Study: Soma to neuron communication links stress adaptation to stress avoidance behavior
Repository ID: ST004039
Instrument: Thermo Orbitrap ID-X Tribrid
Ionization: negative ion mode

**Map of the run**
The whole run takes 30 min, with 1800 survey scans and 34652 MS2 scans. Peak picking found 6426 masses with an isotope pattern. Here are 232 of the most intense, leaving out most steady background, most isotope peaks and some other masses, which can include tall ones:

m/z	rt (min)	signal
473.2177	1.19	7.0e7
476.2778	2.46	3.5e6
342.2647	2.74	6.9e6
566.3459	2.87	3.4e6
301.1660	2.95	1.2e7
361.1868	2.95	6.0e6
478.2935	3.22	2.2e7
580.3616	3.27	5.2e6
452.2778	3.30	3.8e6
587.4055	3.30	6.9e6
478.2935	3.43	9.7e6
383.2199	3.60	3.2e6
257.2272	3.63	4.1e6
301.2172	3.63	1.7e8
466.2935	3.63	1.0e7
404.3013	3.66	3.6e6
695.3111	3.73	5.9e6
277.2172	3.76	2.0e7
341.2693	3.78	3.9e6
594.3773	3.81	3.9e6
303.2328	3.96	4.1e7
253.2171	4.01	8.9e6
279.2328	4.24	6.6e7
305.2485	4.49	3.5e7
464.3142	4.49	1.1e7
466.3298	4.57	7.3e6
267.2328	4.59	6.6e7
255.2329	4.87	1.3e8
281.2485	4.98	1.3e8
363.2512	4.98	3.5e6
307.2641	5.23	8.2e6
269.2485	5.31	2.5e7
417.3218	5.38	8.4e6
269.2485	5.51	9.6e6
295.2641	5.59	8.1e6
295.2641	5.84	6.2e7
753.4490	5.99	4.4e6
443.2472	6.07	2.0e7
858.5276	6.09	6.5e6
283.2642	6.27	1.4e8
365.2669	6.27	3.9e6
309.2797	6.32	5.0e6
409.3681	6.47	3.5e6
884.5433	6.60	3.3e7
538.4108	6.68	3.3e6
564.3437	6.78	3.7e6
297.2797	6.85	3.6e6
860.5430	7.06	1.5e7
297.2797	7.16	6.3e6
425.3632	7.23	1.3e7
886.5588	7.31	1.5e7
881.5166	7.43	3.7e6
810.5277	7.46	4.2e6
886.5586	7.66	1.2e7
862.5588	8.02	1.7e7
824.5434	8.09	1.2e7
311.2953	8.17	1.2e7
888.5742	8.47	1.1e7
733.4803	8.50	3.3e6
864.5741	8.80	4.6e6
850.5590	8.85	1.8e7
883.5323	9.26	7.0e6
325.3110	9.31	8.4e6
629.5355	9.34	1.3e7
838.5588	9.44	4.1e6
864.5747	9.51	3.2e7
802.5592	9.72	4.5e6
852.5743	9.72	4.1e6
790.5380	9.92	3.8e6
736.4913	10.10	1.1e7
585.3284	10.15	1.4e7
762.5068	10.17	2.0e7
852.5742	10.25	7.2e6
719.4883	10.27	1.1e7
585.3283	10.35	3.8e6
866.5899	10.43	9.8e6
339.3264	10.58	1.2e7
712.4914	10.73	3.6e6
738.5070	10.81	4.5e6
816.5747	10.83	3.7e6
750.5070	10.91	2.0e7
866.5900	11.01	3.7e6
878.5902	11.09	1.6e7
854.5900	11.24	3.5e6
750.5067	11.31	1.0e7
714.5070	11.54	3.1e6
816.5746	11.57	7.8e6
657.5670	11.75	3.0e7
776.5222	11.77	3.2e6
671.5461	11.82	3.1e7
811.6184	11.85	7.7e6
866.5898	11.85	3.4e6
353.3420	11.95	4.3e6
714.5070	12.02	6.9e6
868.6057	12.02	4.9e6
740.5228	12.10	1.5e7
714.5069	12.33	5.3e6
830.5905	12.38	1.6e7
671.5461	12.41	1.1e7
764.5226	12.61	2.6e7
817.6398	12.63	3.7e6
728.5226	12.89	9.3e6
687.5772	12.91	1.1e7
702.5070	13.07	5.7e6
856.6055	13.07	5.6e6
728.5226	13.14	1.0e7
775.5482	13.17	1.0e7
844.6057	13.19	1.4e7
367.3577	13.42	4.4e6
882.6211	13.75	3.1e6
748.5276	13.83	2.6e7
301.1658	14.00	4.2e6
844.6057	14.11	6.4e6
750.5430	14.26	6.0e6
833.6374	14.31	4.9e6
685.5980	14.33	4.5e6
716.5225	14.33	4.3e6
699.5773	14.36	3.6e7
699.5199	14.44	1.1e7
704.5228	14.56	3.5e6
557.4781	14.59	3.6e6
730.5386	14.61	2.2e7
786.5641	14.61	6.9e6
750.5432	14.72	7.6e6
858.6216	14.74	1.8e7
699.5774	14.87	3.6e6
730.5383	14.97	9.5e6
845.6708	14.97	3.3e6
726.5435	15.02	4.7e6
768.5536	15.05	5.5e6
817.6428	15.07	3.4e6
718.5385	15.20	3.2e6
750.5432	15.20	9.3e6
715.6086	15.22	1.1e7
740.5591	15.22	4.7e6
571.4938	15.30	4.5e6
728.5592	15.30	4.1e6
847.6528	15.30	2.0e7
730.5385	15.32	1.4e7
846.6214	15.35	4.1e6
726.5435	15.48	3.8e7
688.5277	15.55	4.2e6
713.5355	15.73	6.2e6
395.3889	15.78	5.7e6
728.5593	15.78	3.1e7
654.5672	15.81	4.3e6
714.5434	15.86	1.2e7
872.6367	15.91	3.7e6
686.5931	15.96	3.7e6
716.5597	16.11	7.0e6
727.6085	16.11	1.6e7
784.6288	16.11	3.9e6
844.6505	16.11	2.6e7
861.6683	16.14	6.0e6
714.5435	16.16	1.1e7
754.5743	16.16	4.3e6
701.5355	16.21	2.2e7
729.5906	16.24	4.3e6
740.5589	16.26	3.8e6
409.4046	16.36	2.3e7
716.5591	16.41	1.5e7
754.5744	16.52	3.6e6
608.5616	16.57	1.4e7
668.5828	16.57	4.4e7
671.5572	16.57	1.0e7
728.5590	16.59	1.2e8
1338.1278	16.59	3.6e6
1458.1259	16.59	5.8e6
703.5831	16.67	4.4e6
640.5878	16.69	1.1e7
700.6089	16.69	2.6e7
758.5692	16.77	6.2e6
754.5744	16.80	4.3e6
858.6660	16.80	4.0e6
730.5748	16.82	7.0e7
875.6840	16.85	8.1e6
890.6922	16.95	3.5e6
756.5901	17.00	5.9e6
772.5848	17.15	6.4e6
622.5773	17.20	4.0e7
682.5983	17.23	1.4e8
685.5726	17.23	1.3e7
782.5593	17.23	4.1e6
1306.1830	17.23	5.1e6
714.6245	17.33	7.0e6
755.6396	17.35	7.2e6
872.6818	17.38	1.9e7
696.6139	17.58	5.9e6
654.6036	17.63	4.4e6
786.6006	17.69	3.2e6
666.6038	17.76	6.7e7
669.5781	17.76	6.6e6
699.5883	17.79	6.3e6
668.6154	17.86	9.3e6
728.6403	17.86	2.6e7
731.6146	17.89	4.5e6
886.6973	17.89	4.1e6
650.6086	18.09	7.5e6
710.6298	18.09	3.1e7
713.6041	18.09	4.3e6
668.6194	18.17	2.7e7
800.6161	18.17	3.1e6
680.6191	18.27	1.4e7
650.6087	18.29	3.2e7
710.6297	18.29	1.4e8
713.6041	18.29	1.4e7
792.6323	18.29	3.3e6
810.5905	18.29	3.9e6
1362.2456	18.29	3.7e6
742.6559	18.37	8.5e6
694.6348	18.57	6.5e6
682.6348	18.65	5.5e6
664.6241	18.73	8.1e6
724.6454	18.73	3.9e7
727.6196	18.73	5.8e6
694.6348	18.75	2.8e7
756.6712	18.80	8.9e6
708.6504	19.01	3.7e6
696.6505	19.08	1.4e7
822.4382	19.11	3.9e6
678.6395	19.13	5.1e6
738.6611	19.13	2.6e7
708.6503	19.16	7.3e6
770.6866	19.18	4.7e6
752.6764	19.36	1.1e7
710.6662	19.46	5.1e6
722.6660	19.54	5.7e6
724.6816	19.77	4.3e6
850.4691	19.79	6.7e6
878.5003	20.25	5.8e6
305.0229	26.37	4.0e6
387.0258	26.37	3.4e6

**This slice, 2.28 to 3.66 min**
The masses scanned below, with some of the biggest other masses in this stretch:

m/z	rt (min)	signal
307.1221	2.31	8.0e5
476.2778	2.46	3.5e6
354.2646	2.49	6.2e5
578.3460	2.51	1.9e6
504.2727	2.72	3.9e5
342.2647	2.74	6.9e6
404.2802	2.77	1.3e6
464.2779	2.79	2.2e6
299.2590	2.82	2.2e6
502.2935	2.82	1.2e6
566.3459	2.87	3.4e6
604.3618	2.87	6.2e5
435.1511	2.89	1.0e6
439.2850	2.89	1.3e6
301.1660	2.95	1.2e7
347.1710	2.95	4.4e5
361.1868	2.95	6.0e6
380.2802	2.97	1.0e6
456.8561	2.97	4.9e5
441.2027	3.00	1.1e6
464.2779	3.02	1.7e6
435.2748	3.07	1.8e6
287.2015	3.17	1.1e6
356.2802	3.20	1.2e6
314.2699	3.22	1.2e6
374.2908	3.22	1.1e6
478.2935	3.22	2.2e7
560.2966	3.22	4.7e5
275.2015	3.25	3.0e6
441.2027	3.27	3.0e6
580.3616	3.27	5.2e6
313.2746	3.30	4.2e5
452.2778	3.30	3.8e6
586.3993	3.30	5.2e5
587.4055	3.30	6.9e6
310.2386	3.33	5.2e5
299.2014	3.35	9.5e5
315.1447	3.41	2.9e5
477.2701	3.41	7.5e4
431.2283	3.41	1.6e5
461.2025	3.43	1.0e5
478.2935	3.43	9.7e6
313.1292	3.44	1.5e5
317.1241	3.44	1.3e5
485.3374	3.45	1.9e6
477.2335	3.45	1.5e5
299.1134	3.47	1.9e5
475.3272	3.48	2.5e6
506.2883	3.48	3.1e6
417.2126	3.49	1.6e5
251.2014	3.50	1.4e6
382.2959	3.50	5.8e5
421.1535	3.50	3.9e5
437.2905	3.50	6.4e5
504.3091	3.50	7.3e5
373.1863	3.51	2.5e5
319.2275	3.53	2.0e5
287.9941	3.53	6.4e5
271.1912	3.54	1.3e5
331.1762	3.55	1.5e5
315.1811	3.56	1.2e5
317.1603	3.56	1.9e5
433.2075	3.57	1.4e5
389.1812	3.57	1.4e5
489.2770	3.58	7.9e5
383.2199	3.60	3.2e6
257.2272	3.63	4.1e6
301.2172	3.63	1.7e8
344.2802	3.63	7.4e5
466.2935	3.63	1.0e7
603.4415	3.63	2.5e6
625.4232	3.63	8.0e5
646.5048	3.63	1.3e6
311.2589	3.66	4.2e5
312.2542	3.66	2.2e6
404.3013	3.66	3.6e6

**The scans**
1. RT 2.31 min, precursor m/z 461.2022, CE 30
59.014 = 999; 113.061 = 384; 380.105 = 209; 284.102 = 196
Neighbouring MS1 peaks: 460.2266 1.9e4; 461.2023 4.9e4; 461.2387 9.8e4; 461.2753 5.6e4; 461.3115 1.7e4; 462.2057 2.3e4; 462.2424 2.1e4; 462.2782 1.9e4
Best ion formula, uncertain: C21H33O11-. Estimated probability 0.64. The spectrum may be mixed.
Fragment ions: m/z 113.061 C6H9O2-; m/z 59.014 C2H3O2-

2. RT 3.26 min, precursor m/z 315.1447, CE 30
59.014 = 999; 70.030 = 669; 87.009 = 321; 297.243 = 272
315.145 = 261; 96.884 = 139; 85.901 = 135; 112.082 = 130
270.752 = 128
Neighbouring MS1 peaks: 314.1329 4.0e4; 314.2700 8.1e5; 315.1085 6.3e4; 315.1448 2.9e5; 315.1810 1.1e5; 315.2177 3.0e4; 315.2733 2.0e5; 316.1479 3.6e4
Best ion formula, uncertain: C15H23O7-. This scan alone may not settle the call. The spectrum may be mixed.

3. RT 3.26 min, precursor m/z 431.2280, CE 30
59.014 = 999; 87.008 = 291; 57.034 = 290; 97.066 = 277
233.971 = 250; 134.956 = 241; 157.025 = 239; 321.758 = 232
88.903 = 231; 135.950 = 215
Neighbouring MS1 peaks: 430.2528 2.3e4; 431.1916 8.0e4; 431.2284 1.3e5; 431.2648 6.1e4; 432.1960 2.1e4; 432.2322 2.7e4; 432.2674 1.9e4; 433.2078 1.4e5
Ion formula C21H35O9-; adduct and structure open. This scan alone may not settle the call. Estimated probability 0.96. The spectrum may be mixed.
Fragment ions: m/z 97.066 C6H9O-; m/z 87.008 C3H3O3-; m/z 59.014 C2H3O2-; m/z 57.034 C3H5O-

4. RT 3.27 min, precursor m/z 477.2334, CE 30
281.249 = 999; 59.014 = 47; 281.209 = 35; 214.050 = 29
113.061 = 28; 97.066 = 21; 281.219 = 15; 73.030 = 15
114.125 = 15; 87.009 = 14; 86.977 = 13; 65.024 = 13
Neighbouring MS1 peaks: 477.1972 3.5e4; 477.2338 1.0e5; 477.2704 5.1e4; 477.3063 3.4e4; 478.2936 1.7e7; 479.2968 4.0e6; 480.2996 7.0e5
Best ion formula, uncertain: C22H37O11-. This spectrum alone may not be enough to confirm it. Estimated probability 0.71. The spectrum may be mixed.
Fragment ions: m/z 281.249 C18H33O2-; m/z 59.014 C2H3O2-

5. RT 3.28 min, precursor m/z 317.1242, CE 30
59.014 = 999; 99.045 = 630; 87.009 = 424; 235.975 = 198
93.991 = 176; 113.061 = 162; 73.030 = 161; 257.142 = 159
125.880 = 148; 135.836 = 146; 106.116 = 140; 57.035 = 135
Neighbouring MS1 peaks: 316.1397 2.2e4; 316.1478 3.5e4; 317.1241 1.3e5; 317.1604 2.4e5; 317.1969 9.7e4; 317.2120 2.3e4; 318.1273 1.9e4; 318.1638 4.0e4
Ion formula C14H21O8-; adduct and structure open. Estimated probability 0.99.
Fragment ions: m/z 113.061 C6H9O2-; m/z 99.045 C5H7O2-; m/z 87.009 C3H3O3-; m/z 73.030 C3H5O2-; m/z 59.014 C2H3O2-; m/z 57.035 C3H5O-

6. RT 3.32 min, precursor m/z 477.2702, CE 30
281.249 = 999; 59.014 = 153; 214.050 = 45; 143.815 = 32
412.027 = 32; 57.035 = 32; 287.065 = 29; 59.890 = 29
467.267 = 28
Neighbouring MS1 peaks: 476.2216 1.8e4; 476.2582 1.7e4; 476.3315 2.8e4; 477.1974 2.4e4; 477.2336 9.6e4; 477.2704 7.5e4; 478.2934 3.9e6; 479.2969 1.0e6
Best ion formula, uncertain: C23H41O10-. Another ion of the same compound would help confirm this. Estimated probability 0.59. The spectrum may be mixed.
Fragment ions: m/z 281.249 C18H33O2-; m/z 59.014 C2H3O2-

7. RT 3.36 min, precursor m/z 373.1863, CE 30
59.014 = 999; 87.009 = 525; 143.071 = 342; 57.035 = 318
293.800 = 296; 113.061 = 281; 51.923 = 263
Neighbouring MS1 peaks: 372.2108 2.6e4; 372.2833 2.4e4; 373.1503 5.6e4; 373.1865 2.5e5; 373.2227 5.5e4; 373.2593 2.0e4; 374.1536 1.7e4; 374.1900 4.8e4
Ion formula C18H29O8-; adduct and structure open. Estimated probability 0.98.
Fragment ions: m/z 143.071 C7H11O3-; m/z 113.061 C6H9O2-; m/z 87.009 C3H3O3-; m/z 59.014 C2H3O2-; m/z 57.035 C3H5O-

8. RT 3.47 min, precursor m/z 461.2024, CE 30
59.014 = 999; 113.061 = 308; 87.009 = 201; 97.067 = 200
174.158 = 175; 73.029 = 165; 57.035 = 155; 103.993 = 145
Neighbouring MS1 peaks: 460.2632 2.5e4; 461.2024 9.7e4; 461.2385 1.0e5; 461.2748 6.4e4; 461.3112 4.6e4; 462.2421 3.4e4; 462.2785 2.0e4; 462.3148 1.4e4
Ion formula C21H33O11-; adduct and structure open. Estimated probability 0.99.
Fragment ions: m/z 113.061 C6H9O2-; m/z 97.067 C6H9O-; m/z 87.009 C3H3O3-; m/z 73.029 C3H5O2-; m/z 59.014 C2H3O2-; m/z 57.035 C3H5O-

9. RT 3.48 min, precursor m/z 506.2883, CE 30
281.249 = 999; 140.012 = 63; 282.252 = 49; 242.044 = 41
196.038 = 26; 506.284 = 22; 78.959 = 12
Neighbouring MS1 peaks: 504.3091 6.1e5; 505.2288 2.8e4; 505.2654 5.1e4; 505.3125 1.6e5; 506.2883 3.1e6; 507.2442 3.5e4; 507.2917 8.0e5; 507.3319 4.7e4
Ion C24H45NO8P-, likely [M-H]- of C24H46NO8P; structure open. Estimated probability 0.99. Likely class: Glycerophospholipids.
Structure candidates for C24H46NO8P [M-H]-, most likely first: CCCCCCCCC=CCCCCCCCC(=O)OCC(COP(=O)(O)OCCN)OC=O (in silico) 15%; CCCCCCCCC=CCCCCCCCC(=O)OC(COC=O)COP(=O)(O)OCCN (in silico) 8%; not listed 77%
Fragment ions: m/z 506.284 C24H45NO8P- precursor; m/z 281.249 C18H33O2-; m/z 242.044 C6H13NO7P-; m/z 140.012 C2H7NO4P-

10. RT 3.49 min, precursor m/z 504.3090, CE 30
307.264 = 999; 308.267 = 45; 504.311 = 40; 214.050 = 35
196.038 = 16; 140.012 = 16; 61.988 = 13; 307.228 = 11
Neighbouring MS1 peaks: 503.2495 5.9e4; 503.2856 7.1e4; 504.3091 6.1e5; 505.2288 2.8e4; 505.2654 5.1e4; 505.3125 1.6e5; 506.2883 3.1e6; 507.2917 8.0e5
LPE 20:2, C25H48NO7P, [M-H]-; lysophosphatidylethanolamine by its class-specific fragments.
Fragment ions: m/z 504.311 C25H47NO7P- precursor; m/z 307.264 C20H35O2-

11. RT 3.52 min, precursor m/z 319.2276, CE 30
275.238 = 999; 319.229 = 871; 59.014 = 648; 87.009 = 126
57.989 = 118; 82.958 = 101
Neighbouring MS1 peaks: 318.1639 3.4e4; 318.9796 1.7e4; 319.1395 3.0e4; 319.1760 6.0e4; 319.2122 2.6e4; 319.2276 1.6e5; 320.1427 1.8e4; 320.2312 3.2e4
Ion C20H31O3-, likely [M-H]- of C20H32O3; structure open. Estimated probability 0.95.
Fragment ions: m/z 319.229 C20H31O3- precursor; m/z 275.238 C19H31O- loss of CO2; m/z 87.009 C3H3O3-; m/z 59.014 C2H3O2-

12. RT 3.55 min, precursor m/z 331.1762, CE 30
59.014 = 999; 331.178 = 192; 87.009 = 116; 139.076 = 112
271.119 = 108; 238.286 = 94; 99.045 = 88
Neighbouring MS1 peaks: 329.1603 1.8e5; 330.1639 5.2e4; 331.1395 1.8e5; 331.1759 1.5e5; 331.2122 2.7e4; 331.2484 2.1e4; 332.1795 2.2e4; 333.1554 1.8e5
Ion formula C16H27O7-; adduct and structure open. Estimated probability 0.98.
Fragment ions: m/z 331.178 C16H27O7- precursor; m/z 271.119 C13H19O6- loss of C3H8O; m/z 139.076 C8H11O2-; m/z 99.045 C5H7O2-; m/z 87.009 C3H3O3-; m/z 59.014 C2H3O2-

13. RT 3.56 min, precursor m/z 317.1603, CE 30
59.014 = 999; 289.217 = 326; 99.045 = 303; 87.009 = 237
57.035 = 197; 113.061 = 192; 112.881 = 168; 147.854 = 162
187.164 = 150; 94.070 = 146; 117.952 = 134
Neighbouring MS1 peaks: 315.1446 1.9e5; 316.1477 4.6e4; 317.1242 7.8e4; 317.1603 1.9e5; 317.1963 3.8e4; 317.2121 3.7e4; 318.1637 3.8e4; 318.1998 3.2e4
Ion formula C15H25O7-; adduct and structure open. Estimated probability 0.94.
Fragment ions: m/z 113.061 C6H9O2-; m/z 99.045 C5H7O2-; m/z 87.009 C3H3O3-; m/z 59.014 C2H3O2-; m/z 57.035 C3H5O-

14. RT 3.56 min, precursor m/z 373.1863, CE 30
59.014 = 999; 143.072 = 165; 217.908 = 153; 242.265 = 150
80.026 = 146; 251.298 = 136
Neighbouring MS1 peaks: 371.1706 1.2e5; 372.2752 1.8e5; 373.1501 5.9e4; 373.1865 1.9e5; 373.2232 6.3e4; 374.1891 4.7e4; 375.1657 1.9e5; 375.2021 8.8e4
Best ion formula, uncertain: C18H29O8-. Estimated probability 0.66.
Fragment ions: m/z 143.072 C7H11O3-; m/z 80.026 C5H4O-•; m/z 59.014 C2H3O2-

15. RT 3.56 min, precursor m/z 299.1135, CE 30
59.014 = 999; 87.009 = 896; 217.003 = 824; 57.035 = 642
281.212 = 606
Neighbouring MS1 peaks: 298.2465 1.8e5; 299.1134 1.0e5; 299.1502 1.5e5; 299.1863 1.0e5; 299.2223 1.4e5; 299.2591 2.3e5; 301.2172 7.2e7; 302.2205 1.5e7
Ion formula C14H19O7-; adduct and structure open. This scan alone may not settle the call. Estimated probability 0.90. The spectrum may be mixed.
Fragment ions: m/z 87.009 C3H3O3-; m/z 59.014 C2H3O2-; m/z 57.035 C3H5O-

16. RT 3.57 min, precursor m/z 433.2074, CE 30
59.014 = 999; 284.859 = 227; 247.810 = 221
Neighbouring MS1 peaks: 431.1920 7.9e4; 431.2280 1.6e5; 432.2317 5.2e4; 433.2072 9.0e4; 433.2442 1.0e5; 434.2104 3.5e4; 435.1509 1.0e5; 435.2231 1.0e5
Best ion formula, uncertain: C20H33O10-. This scan alone may not settle the call. Estimated probability 0.89. The spectrum may be mixed.
Fragment ions: m/z 59.014 C2H3O2-

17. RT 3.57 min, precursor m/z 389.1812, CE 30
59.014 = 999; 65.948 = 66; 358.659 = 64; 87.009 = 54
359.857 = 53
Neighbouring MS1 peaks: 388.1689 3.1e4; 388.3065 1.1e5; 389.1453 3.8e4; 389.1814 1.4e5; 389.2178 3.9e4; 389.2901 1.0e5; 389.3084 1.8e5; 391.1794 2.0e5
Ion formula C18H29O9-; adduct and structure open. Estimated probability 0.96.
Fragment ions: m/z 87.009 C3H3O3-; m/z 59.014 C2H3O2-

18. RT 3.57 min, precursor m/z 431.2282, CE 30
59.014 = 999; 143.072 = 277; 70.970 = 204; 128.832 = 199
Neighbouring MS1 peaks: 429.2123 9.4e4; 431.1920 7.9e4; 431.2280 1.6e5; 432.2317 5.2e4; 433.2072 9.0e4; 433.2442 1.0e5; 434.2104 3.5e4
Best ion formula, uncertain: C21H35O9-. This scan alone may not settle the call. Estimated probability 0.85.
Fragment ions: m/z 143.072 C7H11O3-; m/z 59.014 C2H3O2-

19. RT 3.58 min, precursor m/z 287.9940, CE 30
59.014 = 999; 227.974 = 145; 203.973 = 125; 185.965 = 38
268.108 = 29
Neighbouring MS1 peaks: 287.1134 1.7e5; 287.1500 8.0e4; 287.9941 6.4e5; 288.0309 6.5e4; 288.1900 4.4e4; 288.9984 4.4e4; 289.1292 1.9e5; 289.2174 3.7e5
Neutral losses: C2H4O2 to 227.974. Candidate ion formulas, none certain: C8H8N3O5P2-, score 0.62. If right, neutral C8H9N3O5P2, [M-H]-. Under C8H8N3O5P2-: assigned ions: 227.974 C6H4N3O3P2-, 203.973 C4H4N3O3P2-, 59.014 C2H3O2-.

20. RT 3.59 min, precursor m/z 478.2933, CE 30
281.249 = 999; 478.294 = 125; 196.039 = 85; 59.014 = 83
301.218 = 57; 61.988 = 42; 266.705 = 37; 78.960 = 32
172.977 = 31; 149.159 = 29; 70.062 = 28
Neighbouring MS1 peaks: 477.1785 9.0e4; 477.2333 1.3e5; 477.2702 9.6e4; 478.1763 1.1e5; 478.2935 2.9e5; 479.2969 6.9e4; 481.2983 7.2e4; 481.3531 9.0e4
[M-H]- of LPE 18:1, C23H46NO7P (rule-based lipid annotation).
Fragment ions: m/z 478.294 C23H45NO7P- precursor; m/z 281.249 C18H33O2-; m/z 196.039 C5H11NO5P-; m/z 59.014 C2H3O2-

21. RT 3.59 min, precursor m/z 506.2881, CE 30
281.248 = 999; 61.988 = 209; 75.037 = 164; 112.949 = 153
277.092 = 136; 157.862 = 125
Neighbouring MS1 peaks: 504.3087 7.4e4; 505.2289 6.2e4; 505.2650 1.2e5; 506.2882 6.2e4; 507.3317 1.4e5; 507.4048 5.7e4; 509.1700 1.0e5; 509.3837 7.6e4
Ion formula C24H45NO8P-; adduct and structure open. Estimated probability 0.96. Likely class: Glycerophospholipids. This scan alone may not settle the call.
Fragment ions: m/z 281.248 C18H33O2-

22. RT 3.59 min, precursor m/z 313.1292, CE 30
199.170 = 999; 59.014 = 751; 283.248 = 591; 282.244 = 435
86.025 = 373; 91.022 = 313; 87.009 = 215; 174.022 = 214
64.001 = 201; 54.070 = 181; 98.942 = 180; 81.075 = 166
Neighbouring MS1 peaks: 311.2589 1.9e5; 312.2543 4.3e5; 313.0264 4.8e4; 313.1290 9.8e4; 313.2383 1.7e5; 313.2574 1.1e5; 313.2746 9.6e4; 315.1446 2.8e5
Best ion formula, uncertain: C15H21O7-. This scan alone may not settle the call. Much of the strong signal is not assigned to this ion. The spectrum may be mixed.

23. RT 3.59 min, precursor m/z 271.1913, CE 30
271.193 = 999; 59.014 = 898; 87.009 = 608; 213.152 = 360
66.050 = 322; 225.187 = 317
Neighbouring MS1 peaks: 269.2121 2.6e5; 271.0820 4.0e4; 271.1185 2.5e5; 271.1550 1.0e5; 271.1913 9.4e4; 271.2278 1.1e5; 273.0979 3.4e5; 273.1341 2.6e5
Ion formula C15H27O4-; adduct and structure open. Estimated probability 0.98.
Fragment ions: m/z 271.193 C15H27O4- precursor; m/z 225.187 C14H25O2- loss of CH2O2; m/z 87.009 C3H3O3-; m/z 59.014 C2H3O2-

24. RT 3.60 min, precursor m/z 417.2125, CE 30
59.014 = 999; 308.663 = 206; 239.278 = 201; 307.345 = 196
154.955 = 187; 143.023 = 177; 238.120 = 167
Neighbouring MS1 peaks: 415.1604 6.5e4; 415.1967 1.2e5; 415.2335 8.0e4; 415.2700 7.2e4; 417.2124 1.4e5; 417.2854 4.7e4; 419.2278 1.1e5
Ion formula C20H33O9-; adduct and structure open. This scan alone may not settle the call. Estimated probability 0.95.
Fragment ions: m/z 238.120 C13H18O4-•; m/z 59.014 C2H3O2-

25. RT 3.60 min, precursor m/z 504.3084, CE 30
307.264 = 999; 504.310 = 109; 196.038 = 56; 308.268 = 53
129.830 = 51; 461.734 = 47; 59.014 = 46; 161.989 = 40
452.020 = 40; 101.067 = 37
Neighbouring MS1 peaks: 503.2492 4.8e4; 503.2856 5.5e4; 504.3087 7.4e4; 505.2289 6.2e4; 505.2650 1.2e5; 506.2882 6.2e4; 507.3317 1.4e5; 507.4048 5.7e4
Lipid: LPE 20:2 (C25H48NO7P, [M-H]-).
Fragment ions: m/z 504.310 C25H47NO7P- precursor; m/z 307.264 C20H35O2-; m/z 196.038 C5H11NO5P-; m/z 59.014 C2H3O2-

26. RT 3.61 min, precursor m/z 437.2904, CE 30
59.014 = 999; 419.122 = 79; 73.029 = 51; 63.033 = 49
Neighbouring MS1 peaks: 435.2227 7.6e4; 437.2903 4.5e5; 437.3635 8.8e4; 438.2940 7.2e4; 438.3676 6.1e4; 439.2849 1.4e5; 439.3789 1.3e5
Best ion formula, uncertain: C25H41O6-. This scan alone may not settle the call. Estimated probability 0.87.
Fragment ions: m/z 73.029 C3H5O2-; m/z 59.014 C2H3O2-

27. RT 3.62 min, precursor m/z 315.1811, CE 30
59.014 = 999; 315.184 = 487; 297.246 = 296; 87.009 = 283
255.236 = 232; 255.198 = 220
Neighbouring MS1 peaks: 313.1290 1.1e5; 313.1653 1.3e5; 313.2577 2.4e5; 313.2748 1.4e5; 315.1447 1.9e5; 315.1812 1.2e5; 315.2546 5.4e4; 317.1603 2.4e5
Best ion formula, uncertain: C16H27O6-. Estimated probability 0.85. The spectrum may be mixed.
Fragment ions: m/z 315.184 C16H27O6- precursor; m/z 87.009 C3H3O3-; m/z 59.014 C2H3O2-

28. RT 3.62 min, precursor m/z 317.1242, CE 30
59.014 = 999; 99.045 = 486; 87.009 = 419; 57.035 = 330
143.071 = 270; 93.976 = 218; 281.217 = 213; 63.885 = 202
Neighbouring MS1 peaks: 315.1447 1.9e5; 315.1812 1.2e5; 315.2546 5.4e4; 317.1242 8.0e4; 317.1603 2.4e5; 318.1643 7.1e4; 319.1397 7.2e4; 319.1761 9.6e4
Ion formula C14H21O8-; adduct and structure open. Estimated probability 0.94.
Fragment ions: m/z 143.071 C7H11O3-; m/z 99.045 C5H7O2-; m/z 87.009 C3H3O3-; m/z 59.014 C2H3O2-; m/z 57.035 C3H5O-

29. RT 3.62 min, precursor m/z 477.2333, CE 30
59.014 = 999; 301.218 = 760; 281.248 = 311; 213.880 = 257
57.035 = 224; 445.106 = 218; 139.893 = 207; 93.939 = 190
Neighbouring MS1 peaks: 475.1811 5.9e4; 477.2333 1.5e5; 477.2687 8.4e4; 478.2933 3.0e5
Best ion formula, uncertain: C22H37O11-.

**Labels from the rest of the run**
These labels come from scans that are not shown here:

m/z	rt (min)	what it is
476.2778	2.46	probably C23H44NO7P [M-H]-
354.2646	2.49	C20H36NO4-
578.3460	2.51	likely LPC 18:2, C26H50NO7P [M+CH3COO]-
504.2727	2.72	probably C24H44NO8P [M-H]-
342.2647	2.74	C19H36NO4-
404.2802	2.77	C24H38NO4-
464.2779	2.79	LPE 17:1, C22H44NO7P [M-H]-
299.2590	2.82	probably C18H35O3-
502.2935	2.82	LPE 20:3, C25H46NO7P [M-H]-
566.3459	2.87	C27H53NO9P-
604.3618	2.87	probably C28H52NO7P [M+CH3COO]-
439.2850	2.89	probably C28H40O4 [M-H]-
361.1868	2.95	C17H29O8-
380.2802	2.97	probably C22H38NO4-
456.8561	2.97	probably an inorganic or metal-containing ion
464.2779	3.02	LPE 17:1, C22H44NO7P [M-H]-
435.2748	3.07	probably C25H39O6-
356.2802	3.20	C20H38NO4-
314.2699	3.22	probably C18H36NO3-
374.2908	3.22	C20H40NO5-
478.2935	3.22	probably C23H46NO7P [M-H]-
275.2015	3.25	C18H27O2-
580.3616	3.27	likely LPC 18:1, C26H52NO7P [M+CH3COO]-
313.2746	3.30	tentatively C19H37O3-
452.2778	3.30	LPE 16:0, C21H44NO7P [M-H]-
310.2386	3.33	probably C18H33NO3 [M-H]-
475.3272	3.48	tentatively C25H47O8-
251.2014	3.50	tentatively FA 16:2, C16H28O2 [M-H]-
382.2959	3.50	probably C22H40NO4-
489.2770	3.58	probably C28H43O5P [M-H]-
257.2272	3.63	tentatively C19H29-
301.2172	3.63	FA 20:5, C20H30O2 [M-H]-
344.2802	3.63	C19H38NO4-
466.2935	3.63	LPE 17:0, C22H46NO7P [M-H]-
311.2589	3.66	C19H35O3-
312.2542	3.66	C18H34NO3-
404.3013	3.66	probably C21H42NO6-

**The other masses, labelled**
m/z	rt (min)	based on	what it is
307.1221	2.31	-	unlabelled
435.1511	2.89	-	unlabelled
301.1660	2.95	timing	probably [M-H]- of the molecule that gives 361.1868 (C15H26O6)
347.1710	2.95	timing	probably [M+HCOO]- of the molecule that gives 361.1868 (C15H26O6)
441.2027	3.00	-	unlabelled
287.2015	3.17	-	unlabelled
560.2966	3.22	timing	probably [M-H+CH3COONa]- of the molecule that gives 478.2935 (C23H46NO7P)
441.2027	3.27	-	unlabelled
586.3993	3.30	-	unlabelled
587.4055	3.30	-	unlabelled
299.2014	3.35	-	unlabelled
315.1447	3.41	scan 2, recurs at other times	tentatively C15H23O7- (the spectrum may be mixed) (perhaps background, or a peak's tail)
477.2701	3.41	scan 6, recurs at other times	tentatively C23H41O10- (the spectrum may be mixed) (perhaps background, or a peak's tail)
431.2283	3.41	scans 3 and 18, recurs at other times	probably C21H35O9- (the spectrum may be mixed) (perhaps background, or a peak's tail)
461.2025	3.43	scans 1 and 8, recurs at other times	tentatively C21H33O11- (the spectrum may be mixed) (perhaps background, or a peak's tail)
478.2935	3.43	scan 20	LPE 18:1, C23H46NO7P [M-H]-
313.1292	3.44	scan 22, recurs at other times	tentatively C15H21O7- (the spectrum may be mixed) (perhaps background, or a peak's tail)
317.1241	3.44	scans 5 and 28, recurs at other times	C14H21O8- (perhaps background, or a peak's tail)
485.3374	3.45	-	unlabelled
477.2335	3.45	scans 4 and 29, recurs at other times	tentatively C22H37O11- (the spectrum may be mixed) (perhaps background, or a peak's tail)
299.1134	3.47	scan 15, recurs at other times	probably C14H19O7- (the spectrum may be mixed) (perhaps background, or a peak's tail)
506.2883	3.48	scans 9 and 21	probably C24H46NO8P [M-H]-
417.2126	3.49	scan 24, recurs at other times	probably C20H33O9- (perhaps background, or a peak's tail)
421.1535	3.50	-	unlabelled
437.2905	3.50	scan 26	tentatively C25H41O6-
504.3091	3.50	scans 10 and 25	LPE 20:2, C25H48NO7P [M-H]-
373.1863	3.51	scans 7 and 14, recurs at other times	C18H29O8- (perhaps background, or a peak's tail)
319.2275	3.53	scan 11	probably C20H32O3 [M-H]-
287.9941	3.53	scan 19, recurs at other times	unlabelled (perhaps background, or a peak's tail)
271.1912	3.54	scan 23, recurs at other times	C15H27O4- (perhaps background, or a peak's tail)
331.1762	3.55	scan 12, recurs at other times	C16H27O7- (perhaps background, or a peak's tail)
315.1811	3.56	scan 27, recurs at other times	tentatively C16H27O6- (the spectrum may be mixed) (perhaps background, or a peak's tail)
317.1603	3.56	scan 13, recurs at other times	C15H25O7- (perhaps background, or a peak's tail)
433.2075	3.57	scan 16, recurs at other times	tentatively C20H33O10- (the spectrum may be mixed) (perhaps background, or a peak's tail)
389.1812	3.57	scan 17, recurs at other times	C18H29O9- (perhaps background, or a peak's tail)
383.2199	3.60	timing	probably [M-H+CH3COONa]- of the molecule that gives 301.2172 (FA 20:5)
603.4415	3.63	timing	probably [2M-H]- of the molecule that gives 301.2172 (FA 20:5)
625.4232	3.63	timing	probably [2M+Na-2H]- of the molecule that gives 301.2172 (FA 20:5)
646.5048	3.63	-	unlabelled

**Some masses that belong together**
- At 2.95 min, 3 masses probably come from one molecule, C15H26O6: 361.1868 [M+CH3COO]-, 301.1660 [M-H]- and 347.1710 [M+HCOO]-.
- At 3.22 min, 2 masses probably come from one molecule, C23H46NO7P: 478.2935 [M-H]- and 560.2966 [M-H+CH3COONa]-.
- At 3.63 min, 4 masses probably come from one molecule, FA 20:5 (C20H30O2): 301.2172 [M-H]-, 383.2199 [M-H+CH3COONa]-, 603.4415 [2M-H]- and 625.4232 [2M+Na-2H]-.